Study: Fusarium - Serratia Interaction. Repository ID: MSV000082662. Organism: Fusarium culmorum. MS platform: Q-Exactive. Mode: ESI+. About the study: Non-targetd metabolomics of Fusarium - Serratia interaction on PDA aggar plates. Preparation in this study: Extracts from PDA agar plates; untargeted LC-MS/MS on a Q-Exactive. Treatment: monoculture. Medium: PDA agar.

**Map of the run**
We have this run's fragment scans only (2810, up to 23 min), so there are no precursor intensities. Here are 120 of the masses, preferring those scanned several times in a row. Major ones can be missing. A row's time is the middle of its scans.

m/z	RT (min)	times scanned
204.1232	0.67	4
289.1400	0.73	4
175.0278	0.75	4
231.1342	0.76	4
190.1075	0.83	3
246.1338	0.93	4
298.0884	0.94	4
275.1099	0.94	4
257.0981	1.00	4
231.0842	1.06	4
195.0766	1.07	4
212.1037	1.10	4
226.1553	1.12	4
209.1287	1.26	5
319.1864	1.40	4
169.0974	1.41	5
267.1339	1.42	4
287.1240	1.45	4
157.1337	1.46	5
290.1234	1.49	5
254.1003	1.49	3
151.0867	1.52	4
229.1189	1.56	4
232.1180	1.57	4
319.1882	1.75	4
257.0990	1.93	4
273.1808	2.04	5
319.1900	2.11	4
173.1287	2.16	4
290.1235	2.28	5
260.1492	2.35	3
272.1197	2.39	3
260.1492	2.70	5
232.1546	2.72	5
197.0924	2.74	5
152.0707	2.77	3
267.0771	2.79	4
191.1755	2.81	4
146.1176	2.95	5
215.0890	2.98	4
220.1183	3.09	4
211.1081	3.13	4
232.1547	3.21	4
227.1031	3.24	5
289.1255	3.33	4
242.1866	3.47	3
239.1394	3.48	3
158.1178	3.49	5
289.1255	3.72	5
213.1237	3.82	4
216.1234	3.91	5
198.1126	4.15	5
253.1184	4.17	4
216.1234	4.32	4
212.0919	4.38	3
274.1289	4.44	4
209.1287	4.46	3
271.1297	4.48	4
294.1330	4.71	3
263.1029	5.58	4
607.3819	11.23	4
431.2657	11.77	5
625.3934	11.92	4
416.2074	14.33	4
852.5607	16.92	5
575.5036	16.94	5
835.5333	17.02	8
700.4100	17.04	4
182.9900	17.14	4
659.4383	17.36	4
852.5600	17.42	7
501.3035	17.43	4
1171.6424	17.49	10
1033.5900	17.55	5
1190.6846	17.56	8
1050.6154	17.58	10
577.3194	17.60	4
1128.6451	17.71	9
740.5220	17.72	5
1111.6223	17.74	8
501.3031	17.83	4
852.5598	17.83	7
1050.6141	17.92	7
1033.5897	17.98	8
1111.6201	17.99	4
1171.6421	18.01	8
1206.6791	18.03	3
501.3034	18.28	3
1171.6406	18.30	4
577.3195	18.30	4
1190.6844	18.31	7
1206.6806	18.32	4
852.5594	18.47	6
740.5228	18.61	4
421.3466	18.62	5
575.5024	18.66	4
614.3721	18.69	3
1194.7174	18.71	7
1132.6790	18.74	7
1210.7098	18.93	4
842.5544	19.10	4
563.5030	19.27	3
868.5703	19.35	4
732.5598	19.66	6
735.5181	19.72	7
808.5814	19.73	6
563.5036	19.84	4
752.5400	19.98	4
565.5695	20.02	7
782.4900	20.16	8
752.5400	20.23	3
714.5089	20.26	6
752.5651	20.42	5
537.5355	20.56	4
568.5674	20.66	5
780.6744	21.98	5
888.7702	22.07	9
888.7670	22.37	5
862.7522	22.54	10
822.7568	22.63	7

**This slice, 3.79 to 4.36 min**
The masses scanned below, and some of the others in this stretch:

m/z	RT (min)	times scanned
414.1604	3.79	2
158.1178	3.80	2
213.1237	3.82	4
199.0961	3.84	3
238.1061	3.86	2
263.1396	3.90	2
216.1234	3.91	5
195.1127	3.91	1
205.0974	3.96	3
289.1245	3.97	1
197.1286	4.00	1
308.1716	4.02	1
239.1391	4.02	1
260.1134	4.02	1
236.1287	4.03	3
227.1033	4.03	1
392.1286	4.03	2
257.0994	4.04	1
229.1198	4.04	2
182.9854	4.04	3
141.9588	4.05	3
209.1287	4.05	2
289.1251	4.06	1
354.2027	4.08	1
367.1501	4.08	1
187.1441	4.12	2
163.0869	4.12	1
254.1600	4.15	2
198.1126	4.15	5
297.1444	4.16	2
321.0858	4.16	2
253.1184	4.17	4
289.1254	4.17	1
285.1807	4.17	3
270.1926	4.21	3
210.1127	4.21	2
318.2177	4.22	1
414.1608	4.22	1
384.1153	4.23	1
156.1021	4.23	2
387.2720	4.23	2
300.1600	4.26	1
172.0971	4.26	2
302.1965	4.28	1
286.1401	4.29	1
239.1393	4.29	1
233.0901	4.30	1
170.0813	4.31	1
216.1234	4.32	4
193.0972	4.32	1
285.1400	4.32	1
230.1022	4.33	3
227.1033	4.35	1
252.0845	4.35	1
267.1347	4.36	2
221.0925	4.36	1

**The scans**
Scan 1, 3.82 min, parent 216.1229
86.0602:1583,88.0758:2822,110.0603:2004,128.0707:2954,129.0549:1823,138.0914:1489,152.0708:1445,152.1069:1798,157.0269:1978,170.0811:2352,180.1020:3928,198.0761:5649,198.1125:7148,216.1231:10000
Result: Likely formula C10H17NO4 ([M+H]+, ion C10H18NO4+). Confidence 0.92.
Fragment ions:
216.1231: C10H18NO4+ precursor
198.1125: C10H16NO3+ (H2O lost)
180.1020: C10H14NO2+ (2 H2O lost)
170.0811: C8H12NO3+ (C2H6O lost)
152.1069: C9H14NO+ (CH2O2 + H2O lost)
152.0708: C8H10NO2+
138.0914: C8H12NO+ (C2H6O3 lost)
129.0549: C6H9O3+ (C4H9NO lost)
128.0707: C6H10NO2+ (C4H8O2 lost)
110.0603: C6H8NO+
88.0758: C4H10NO+
86.0602: C4H8NO+

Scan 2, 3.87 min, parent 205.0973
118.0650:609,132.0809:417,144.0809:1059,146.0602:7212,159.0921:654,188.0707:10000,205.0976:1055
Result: Level 2: Tryptophan | C11H12N2O2 | [M+H]+ | NC(Cc1c[nH]c2ccccc12)C(=O)O Could also be O=C(O)CNCc1c[nH]c2ccccc12. Compound class: Indoles and derivatives.
Fragment ions:
205.0976: C11H13N2O2+ precursor
188.0707: C11H10NO2+ (NH3 lost)
159.0921: C10H11N2+ (CH2O2 lost)
146.0602: C9H8NO+ (C2H5NO lost)
144.0809: C10H10N+ (CH3NO2 lost)
132.0809: C9H10N+ (C2H3NO2 lost)
118.0650: C8H8N+ (C3H5NO2 lost)

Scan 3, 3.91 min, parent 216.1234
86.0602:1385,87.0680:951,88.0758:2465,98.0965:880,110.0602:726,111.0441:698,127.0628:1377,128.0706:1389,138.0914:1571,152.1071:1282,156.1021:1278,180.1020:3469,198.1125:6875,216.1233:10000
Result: Likely formula C10H17NO4 ([M+H]+, ion C10H18NO4+). Confidence 0.98.
Fragment ions:
216.1233: C10H18NO4+ precursor
198.1125: C10H16NO3+ (H2O lost)
180.1020: C10H14NO2+ (2 H2O lost)
156.1021: C8H14NO2+ (C2H4O2 lost)
152.1071: C9H14NO+ (CH2O2 + H2O lost)
138.0914: C8H12NO+ (C2H6O3 lost)
128.0706: C6H10NO2+ (C4H8O2 lost)
111.0441: C6H7O2+
110.0602: C6H8NO+
98.0965: C6H12N+
88.0758: C4H10NO+
86.0602: C4H8NO+

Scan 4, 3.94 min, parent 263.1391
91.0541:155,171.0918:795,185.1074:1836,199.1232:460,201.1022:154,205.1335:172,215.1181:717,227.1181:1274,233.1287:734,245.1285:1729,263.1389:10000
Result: Ion formula C14H19N2O3+; adduct and structure open. Confidence 0.99.
Fragment ions:
263.1389: C14H19N2O3+ precursor
245.1285: C14H17N2O2+ (H2O lost)
233.1287: C13H17N2O2+ (CH2O lost)
227.1181: C14H15N2O+ (2 H2O lost)
215.1181: C13H15N2O+ (CH4O2 lost)
205.1335: C12H17N2O+ (C2H2O2 lost)
201.1022: C12H13N2O+ (C2H6O2 lost)
199.1232: C13H15N2+ (CH2O2 + H2O lost)
185.1074: C12H13N2+ (C2H6O3 lost)
171.0918: C11H11N2+ (C3H8O3 lost)
91.0541: C7H7+

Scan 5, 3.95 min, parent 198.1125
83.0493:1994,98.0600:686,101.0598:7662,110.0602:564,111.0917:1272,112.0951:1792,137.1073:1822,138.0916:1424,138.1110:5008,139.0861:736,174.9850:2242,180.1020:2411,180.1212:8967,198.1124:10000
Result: Ion formula C10H16NO3+; adduct and structure open.

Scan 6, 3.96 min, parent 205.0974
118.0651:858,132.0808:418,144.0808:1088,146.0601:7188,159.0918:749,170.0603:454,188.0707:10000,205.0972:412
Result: Tryptophan, C11H12N2O2, [M+H]+, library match (level 2). SMILES NC(Cc1c[nH]c2ccccc12)C(=O)O Ambiguous: O=C(O)CNCc1c[nH]c2ccccc12 fits too.
Fragment ions:
205.0972: C11H13N2O2+ precursor
188.0707: C11H10NO2+ (NH3 lost)
170.0603: C11H8NO+ (H2O + NH3 lost)
159.0918: C10H11N2+ (CH2O2 lost)
146.0601: C9H8NO+ (C2H5NO lost)
144.0808: C10H10N+ (CH3NO2 lost)
132.0808: C9H10N+ (C2H3NO2 lost)
118.0651: C8H8N+ (C3H5NO2 lost)

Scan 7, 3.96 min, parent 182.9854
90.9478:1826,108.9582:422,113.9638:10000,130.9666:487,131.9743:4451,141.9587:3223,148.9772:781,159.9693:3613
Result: Likely iron adduct ion: FeC5H7N2O2+. Confidence 0.91.

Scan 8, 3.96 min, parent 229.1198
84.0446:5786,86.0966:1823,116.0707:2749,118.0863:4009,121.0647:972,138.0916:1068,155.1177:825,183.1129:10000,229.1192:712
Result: Tentatively Pyroglutamylvaline, CC(C)C(NC(=O)C1CCC(=O)N1)C(=O)O or a related isomer (C10H16N2O4, [M+H]+). Confidence 0.61. Class: Carboxylic acids and derivatives.
Fragment ions:
229.1192: C10H17N2O4+ precursor
183.1129: C9H15N2O2+ (CH2O2 lost)
155.1177: C8H15N2O+ (C2H2O3 lost)
138.0916: C8H12NO+ (C2H5NO3 lost)
121.0647: C8H9O+
118.0863: C5H12NO2+
116.0707: C5H10NO2+
86.0966: C5H12N+
84.0446: C4H6NO+

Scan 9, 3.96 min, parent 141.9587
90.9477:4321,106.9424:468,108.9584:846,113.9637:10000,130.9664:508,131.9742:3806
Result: Reads as inorganic or metal-containing ion. Confidence 0.80.

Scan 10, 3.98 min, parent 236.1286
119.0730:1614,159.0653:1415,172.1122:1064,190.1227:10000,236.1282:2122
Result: Likely formula C13H17NO3 ([M+H]+, ion C13H18NO3+). Confidence 0.99. Class: Carboxylic acids and derivatives.
Fragment ions:
236.1282: C13H18NO3+ precursor
190.1227: C12H16NO+ (CH2O2 lost)
172.1122: C12H14N+ (CH2O2 + H2O lost)
119.0730: C8H9N+•
Chance of each structure for C13H17NO3 [M+H]+:
CC(=O)C(C)NC(Cc1ccccc1)C(=O)O (in silico) 19%
none of these 81%

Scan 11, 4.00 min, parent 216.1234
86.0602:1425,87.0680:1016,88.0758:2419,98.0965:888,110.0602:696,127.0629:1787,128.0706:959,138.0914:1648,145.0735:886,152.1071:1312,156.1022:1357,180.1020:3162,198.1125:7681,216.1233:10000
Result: Likely formula C10H17NO4 ([M+H]+, ion C10H18NO4+). Confidence 0.98.
Fragment ions:
216.1233: C10H18NO4+ precursor
198.1125: C10H16NO3+ (H2O lost)
180.1020: C10H14NO2+ (2 H2O lost)
156.1022: C8H14NO2+ (C2H4O2 lost)
152.1071: C9H14NO+ (CH2O2 + H2O lost)
138.0914: C8H12NO+ (C2H6O3 lost)
128.0706: C6H10NO2+ (C4H8O2 lost)
110.0602: C6H8NO+
98.0965: C6H12N+
88.0758: C4H10NO+
86.0602: C4H8NO+

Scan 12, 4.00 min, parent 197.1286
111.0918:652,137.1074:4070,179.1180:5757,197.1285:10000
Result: Ion formula C10H17N2O2+; adduct and structure open. Confidence 0.99.
Fragment ions:
197.1285: C10H17N2O2+ precursor
179.1180: C10H15N2O+ (H2O lost)
137.1074: C8H13N2+ (C2H4O2 lost)
111.0918: C6H11N2+ (C4H6O2 lost)

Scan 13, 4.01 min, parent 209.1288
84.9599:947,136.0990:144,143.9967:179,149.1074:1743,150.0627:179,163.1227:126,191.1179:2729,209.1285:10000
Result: Ion formula C11H17N2O2+; adduct and structure open. Confidence 0.99.
Fragment ions:
209.1285: C11H17N2O2+ precursor
191.1179: C11H15N2O+ (H2O lost)
163.1227: C10H15N2+ (CH2O2 lost)
149.1074: C9H13N2+ (C2H4O2 lost)

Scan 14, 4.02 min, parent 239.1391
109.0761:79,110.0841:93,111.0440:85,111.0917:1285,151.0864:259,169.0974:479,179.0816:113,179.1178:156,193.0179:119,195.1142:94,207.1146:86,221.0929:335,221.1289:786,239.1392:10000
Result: Ion formula probably C12H19N2O3+. Confidence 0.69.
Fragment ions:
239.1392: C12H19N2O3+ precursor
221.1289: C12H17N2O2+ (H2O lost)
179.1178: C10H15N2O+ (C2H4O2 lost)
179.0816: C9H11N2O2+ (C3H8O lost)
169.0974: C8H13N2O2+ (C4H6O lost)
151.0864: C8H11N2O+ (C4H8O2 lost)
111.0917: C6H11N2+
111.0440: C6H7O2+
109.0761: C6H9N2+

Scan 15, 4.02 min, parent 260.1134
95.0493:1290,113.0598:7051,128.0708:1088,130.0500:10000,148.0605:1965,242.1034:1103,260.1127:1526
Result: Likely formula C11H17NO6 ([M+H]+, ion C11H18NO6+). Confidence 0.81.
Fragment ions:
260.1127: C11H18NO6+ precursor
242.1034: C11H16NO5+ (H2O lost)
148.0605: C5H10NO4+
130.0500: C5H8NO3+
128.0708: C6H10NO2+
113.0598: C6H9O2+
95.0493: C6H7O+

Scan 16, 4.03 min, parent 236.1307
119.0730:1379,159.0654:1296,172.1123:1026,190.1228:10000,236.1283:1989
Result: Likely formula C13H17NO3 ([M+H]+, ion C13H18NO3+). Confidence 0.90.
Fragment ions:
236.1283: C13H18NO3+ precursor
190.1228: C12H16NO+ (CH2O2 lost)
172.1123: C12H14N+ (CH2O2 + H2O lost)
119.0730: C8H9N+•
Chance of each structure for C13H17NO3 [M+H]+:
CCc1ccccc1OC(=O)C1CC(O)CN1 11%
none of these 89%

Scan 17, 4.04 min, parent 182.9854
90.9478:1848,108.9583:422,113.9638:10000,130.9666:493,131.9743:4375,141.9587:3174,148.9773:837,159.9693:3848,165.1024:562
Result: Likely iron adduct ion: FeC5H7N2O2+. Confidence 0.91.

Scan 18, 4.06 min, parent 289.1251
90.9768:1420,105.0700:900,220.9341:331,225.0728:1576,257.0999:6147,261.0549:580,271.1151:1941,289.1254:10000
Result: Tentative formulas, best first: C11H22NaO7+, score 0.63; C17H21O2S+, score 0.12. If right, neutral C11H22O7, [M+Na]+. Assuming C11H22NaO7+: fragments: 271.1151 C11H20NaO6+, 257.0999 C10H18NaO6+, 105.0700 C8H9+. Mass differences fit H2O to 271.1151, CH4O to 257.0999.

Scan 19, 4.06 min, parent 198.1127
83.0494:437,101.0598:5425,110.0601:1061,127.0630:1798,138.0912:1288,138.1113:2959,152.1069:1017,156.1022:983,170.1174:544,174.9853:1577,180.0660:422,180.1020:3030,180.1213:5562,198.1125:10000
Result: Ion formula C10H16NO3+; adduct and structure open. Confidence 0.91.
Fragment ions:
198.1125: C10H16NO3+ precursor
180.1020: C10H14NO2+ (H2O lost)
170.1174: C9H16NO2+ (CO lost)
156.1022: C8H14NO2+ (C2H2O lost)
152.1069: C9H14NO+ (CH2O2 lost)
138.0912: C8H12NO+ (C2H4O2 lost)
110.0601: C6H8NO+ (C4H8O2 lost)
101.0598: C5H9O2+ (C5H7NO lost)
83.0494: C5H7O+

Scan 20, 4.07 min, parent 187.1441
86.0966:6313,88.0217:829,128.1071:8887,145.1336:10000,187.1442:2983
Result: N-(5-acetamidopentyl)acetamide, CC(=O)NCCCCCNC(C)=O; C9H18N2O2, [M+H]+. No standard was run. Confidence 1.00. Class: Carboxylic acids and derivatives.
Fragment ions:
187.1442: C9H19N2O2+ precursor
145.1336: C7H17N2O+ (C2H2O lost)
128.1071: C7H14NO+ (*CCCCCNC(C)=O)
86.0966: C5H12N+
Chance of each structure for C9H18N2O2 [M+H]+:
N-(5-acetamidopentyl)acetamide, CC(=O)NCCCCCNC(C)=O 100%
none of these 0%

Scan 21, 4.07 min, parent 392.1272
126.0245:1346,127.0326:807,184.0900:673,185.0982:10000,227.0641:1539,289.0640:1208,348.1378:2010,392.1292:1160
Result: Tentative formulas, best first: C18H22N3O5S+, score 0.71. If right, neutral C18H21N3O5S, [M+H]+. Assuming C18H22N3O5S+: fragment formulas: 348.1378 C17H22N3O3S+, 289.0640 C14H13N2O3S+, 227.0641 C13H11N2S+, 184.0900 C8H14N3S+, 127.0326 C5H7N2S+. Mass differences fit CO2 to 348.1378.

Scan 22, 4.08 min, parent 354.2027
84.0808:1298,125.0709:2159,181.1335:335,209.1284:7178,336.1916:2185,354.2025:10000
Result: Ion formula probably C17H28N3O5+. Confidence 0.86.
Fragment ions:
354.2025: C17H28N3O5+ precursor
336.1916: C17H26N3O4+ (H2O lost)
209.1284: C11H17N2O2+
181.1335: C10H17N2O+
125.0709: C6H9N2O+
84.0808: C5H10N+

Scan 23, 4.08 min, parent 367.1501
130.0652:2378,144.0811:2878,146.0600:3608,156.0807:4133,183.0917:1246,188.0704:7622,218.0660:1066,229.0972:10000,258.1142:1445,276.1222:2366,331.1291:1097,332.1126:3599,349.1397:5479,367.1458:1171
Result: [M+H]+ of C17H22N2O7; best candidate, uncertain: 1-beta-D-Glucopyranosyl-L-tryptophan, NC(Cc1cn(C2OC(CO)C(O)C(O)C2O)c2ccccc12)C(=O)O. Confidence 0.68. Class: Nucleoside and nucleotide analogues.
Fragment ions:
349.1397: C17H21N2O6+ (H2O lost)
332.1126: C17H18NO6+ (H2O + NH3 lost)
331.1291: C17H19N2O5+ (2 H2O lost)
276.1222: C15H18NO4+ (C2H5NO3 lost)
229.0972: C13H13N2O2+
218.0660: C8H12NO6+
188.0704: C11H10NO2+
183.0917: C12H11N2+
156.0807: C11H10N+
146.0600: C9H8NO+
144.0811: C10H10N+
130.0652: C9H8N+
Chance of each structure for C17H22N2O7 [M+H]+:
1-beta-D-Glucopyranosyl-L-tryptophan, NC(Cc1cn(C2OC(CO)C(O)C(O)C2O)c2ccccc12)C(=O)O 68%
Tryptophan 2-C-mannoside, NC(Cc1c(C2OC(CO)C(O)C(O)C2O)[nH]c2ccccc12)C(=O)O 9%
none of these 23%

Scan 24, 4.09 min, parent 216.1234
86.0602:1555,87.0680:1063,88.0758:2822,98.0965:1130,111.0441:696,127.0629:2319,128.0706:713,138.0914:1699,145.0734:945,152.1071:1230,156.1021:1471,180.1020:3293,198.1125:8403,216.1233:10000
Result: Likely formula C10H17NO4 ([M+H]+, ion C10H18NO4+). Confidence 0.98.
Fragment ions:
216.1233: C10H18NO4+ precursor
198.1125: C10H16NO3+ (H2O lost)
180.1020: C10H14NO2+ (2 H2O lost)
156.1021: C8H14NO2+ (C2H4O2 lost)
152.1071: C9H14NO+ (CH2O2 + H2O lost)
138.0914: C8H12NO+ (C2H6O3 lost)
128.0706: C6H10NO2+ (C4H8O2 lost)
111.0441: C6H7O2+
98.0965: C6H12N+
88.0758: C4H10NO+
86.0602: C4H8NO+

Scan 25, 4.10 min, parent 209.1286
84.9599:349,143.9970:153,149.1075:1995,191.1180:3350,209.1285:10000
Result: Ion formula C11H17N2O2+; adduct and structure open. Confidence 0.99.
Fragment ions:
209.1285: C11H17N2O2+ precursor
191.1180: C11H15N2O+ (H2O lost)
149.1075: C9H13N2+ (C2H4O2 lost)

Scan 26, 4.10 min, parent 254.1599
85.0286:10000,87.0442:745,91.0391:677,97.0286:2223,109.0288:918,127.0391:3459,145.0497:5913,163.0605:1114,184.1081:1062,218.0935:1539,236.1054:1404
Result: Likely formula C10H20O6 ([M+NH4]+, ion C10H24NO6+). Confidence 0.96.
Fragment ions:
127.0391: C6H7O3+
109.0288: C6H5O2+
97.0286: C5H5O2+
91.0391: C3H7O3+
87.0442: C4H7O2+
85.0286: C4H5O2+
Chance of each structure for C10H20O6 [M+NH4]+:
Butyl-a-glucopyranoside, CCCCOC1OC(CO)C(O)C(O)C1O 15%
2-butan-2-yloxy-6-(hydroxymethyl)oxane-3,4,5-triol, CCC(C)OC1OC(CO)C(O)C(O)C1O 9%
2-(hydroxymethyl)-6-(2-methylpropoxy)oxane-3,4,5-triol, CC(C)COC1OC(CO)C(O)C(O)C1O 7%
n-butyl-beta-d-fructopyranoside, CCCCOC1(CO)OCC(O)C(O)C1O 3%
none of these 66%

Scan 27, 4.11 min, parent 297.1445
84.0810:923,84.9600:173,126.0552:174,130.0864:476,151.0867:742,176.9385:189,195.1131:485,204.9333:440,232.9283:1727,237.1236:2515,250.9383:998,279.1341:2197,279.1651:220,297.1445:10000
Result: Ion formula probably C14H21N2O5+. Confidence 0.53.
Fragment ions:
297.1445: C14H21N2O5+ precursor
279.1341: C14H19N2O4+ (H2O lost)
237.1236: C12H17N2O3+ (C2H4O2 lost)
195.1131: C10H15N2O2+
151.0867: C8H11N2O+
130.0864: C6H12NO2+
126.0552: C6H8NO2+
84.0810: C5H10N+

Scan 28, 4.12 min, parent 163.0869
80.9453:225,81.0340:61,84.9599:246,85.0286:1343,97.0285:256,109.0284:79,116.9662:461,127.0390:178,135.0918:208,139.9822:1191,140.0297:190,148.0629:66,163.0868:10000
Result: Ion formula probably C9H11N2O+. Another ion of the same compound would help confirm this.

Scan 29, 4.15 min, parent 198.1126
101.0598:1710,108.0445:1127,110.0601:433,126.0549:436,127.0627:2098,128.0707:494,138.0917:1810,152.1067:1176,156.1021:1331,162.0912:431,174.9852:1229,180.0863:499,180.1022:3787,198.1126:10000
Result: Ion formula C10H16NO3+; adduct and structure open. May be an in-source fragment. Confidence 1.00.
Fragment ions:
198.1126: C10H16NO3+ precursor
180.1022: C10H14NO2+ (H2O lost)
162.0912: C10H12NO+ (2 H2O lost)
156.1021: C8H14NO2+ (C2H2O lost)
152.1067: C9H14NO+ (CH2O2 lost)
138.0917: C8H12NO+ (C2H4O2 lost)
128.0707: C6H10NO2+ (C4H6O lost)
126.0549: C6H8NO2+ (C4H8O lost)
110.0601: C6H8NO+ (C4H8O2 lost)
108.0445: C6H6NO+ (C4H10O2 lost)
101.0598: C5H9O2+ (C5H7NO lost)

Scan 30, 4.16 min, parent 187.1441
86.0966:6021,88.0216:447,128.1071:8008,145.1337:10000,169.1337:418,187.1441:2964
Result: N-(5-acetamidopentyl)acetamide, CC(=O)NCCCCCNC(C)=O; C9H18N2O2, [M+H]+. No standard was run. Confidence 1.00. Class: Carboxylic acids and derivatives.
Fragment ions:
187.1441: C9H19N2O2+ precursor
169.1337: C9H17N2O+ (H2O lost)
145.1337: C7H17N2O+ (C2H2O lost)
128.1071: C7H14NO+ (*CCCCCNC(C)=O)
86.0966: C5H12N+
Chance of each structure for C9H18N2O2 [M+H]+:
N-(5-acetamidopentyl)acetamide, CC(=O)NCCCCCNC(C)=O 100%
none of these 0%

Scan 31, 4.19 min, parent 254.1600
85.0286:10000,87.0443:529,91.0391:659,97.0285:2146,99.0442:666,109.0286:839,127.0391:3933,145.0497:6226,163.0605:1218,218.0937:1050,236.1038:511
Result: Likely formula C10H20O6 ([M+NH4]+, ion C10H24NO6+). Confidence 0.99.
Fragment ions:
127.0391: C6H7O3+
109.0286: C6H5O2+
99.0442: C5H7O2+
97.0285: C5H5O2+
91.0391: C3H7O3+
87.0443: C4H7O2+
85.0286: C4H5O2+
Chance of each structure for C10H20O6 [M+NH4]+:
Butyl-a-glucopyranoside, CCCCOC1OC(CO)C(O)C(O)C1O 15%
2-butan-2-yloxy-6-(hydroxymethyl)oxane-3,4,5-triol, CCC(C)OC1OC(CO)C(O)C(O)C1O 9%
2-(hydroxymethyl)-6-(2-methylpropoxy)oxane-3,4,5-triol, CC(C)COC1OC(CO)C(O)C(O)C1O 7%
n-butyl-beta-d-fructopyranoside, CCCCOC1(CO)OCC(O)C(O)C1O 3%
none of these 66%

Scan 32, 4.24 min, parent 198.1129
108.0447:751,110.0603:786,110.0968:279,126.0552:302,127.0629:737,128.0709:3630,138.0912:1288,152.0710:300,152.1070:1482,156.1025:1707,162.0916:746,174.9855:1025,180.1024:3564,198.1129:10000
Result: Ion formula C10H16NO3+; adduct and structure open. May be an in-source fragment. Confidence 1.00.
Fragment ions:
198.1129: C10H16NO3+ precursor
180.1024: C10H14NO2+ (H2O lost)
162.0916: C10H12NO+ (2 H2O lost)
156.1025: C8H14NO2+ (C2H2O lost)
152.1070: C9H14NO+ (CH2O2 lost)
152.0710: C8H10NO2+ (C2H6O lost)
138.0912: C8H12NO+ (C2H4O2 lost)
128.0709: C6H10NO2+ (C4H6O lost)
126.0552: C6H8NO2+ (C4H8O lost)
110.0968: C7H12N+ (C3H4O3 lost)
110.0603: C6H8NO+ (C4H8O2 lost)
108.0447: C6H6NO+ (C4H10O2 lost)

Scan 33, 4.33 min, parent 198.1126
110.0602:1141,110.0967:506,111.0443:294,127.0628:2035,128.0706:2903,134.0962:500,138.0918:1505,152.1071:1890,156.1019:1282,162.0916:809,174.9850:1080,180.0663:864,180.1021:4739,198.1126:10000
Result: Ion formula C10H16NO3+; adduct and structure open. Confidence 1.00.
Fragment ions:
198.1126: C10H16NO3+ precursor
180.1021: C10H14NO2+ (H2O lost)
162.0916: C10H12NO+ (2 H2O lost)
156.1019: C8H14NO2+ (C2H2O lost)
152.1071: C9H14NO+ (CH2O2 lost)
138.0918: C8H12NO+ (C2H4O2 lost)
134.0962: C9H12N+ (CH2O2 + H2O lost)
128.0706: C6H10NO2+ (C4H6O lost)
111.0443: C6H7O2+ (C4H9NO lost)
110.0967: C7H12N+ (C3H4O3 lost)
110.0602: C6H8NO+ (C4H8O2 lost)

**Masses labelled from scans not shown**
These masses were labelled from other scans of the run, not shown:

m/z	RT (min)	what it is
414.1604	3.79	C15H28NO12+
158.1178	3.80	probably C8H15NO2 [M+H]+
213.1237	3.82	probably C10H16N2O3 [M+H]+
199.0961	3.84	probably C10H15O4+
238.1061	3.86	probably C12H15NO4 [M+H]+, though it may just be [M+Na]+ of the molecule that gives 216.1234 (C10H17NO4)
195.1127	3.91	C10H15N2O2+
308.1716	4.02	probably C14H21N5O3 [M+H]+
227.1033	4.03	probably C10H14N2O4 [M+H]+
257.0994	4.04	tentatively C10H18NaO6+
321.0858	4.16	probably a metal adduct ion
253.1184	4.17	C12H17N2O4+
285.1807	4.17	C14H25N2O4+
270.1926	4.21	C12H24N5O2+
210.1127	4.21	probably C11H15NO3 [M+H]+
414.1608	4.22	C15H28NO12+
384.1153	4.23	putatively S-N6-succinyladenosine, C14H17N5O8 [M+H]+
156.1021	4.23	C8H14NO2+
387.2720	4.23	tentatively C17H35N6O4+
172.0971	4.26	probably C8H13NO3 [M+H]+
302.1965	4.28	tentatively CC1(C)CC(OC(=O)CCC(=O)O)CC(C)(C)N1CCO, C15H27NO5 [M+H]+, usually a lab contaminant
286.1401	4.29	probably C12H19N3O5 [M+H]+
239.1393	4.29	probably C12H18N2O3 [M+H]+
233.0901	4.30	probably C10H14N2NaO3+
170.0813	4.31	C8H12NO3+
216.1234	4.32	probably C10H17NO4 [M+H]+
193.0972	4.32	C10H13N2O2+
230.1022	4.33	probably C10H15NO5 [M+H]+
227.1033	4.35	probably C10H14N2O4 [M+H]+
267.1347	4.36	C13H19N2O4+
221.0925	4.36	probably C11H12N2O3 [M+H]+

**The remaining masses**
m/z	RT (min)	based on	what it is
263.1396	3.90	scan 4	C14H19N2O3+
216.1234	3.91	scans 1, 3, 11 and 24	probably C10H17NO4 [M+H]+
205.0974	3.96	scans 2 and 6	putatively Tryptophan or an isomer, C11H12N2O2 [M+H]+
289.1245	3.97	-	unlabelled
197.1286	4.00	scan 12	C10H17N2O2+
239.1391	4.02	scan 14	tentatively C12H19N2O3+
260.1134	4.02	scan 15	probably C11H17NO6 [M+H]+
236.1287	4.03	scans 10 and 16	probably C13H17NO3 [M+H]+
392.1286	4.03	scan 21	unlabelled
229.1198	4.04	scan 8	tentatively Pyroglutamylvaline or an isomer, C10H16N2O4 [M+H]+
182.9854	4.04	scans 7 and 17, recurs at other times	probably an iron adduct ion (perhaps background, or a peak's tail)
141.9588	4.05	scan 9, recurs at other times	probably an inorganic or metal-containing ion (perhaps background, or a peak's tail)
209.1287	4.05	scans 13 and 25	C11H17N2O2+
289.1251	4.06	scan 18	unlabelled
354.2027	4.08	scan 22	tentatively C17H28N3O5+
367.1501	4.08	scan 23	tentatively 1-beta-D-Glucopyranosyl-L-tryptophan, C17H22N2O7 [M+H]+
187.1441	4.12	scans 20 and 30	N-(5-acetamidopentyl)acetamide, C9H18N2O2 [M+H]+
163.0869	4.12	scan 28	tentatively C9H11N2O+
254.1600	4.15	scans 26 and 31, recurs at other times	probably C10H20O6 [M+NH4]+ (perhaps background, or a peak's tail)
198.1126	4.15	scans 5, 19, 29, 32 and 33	probably C10H16NO3+
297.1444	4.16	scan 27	tentatively C14H21N2O5+
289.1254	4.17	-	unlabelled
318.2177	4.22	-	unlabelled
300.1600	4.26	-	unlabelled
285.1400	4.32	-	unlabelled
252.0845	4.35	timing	probably [M+Na]+ of the molecule that gives 230.1022 (C10H15NO5)

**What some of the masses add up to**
- At 4.33 min, 2 masses probably come from one molecule, C10H15NO5: 230.1022 [M+H]+ and 252.0845 [M+Na]+.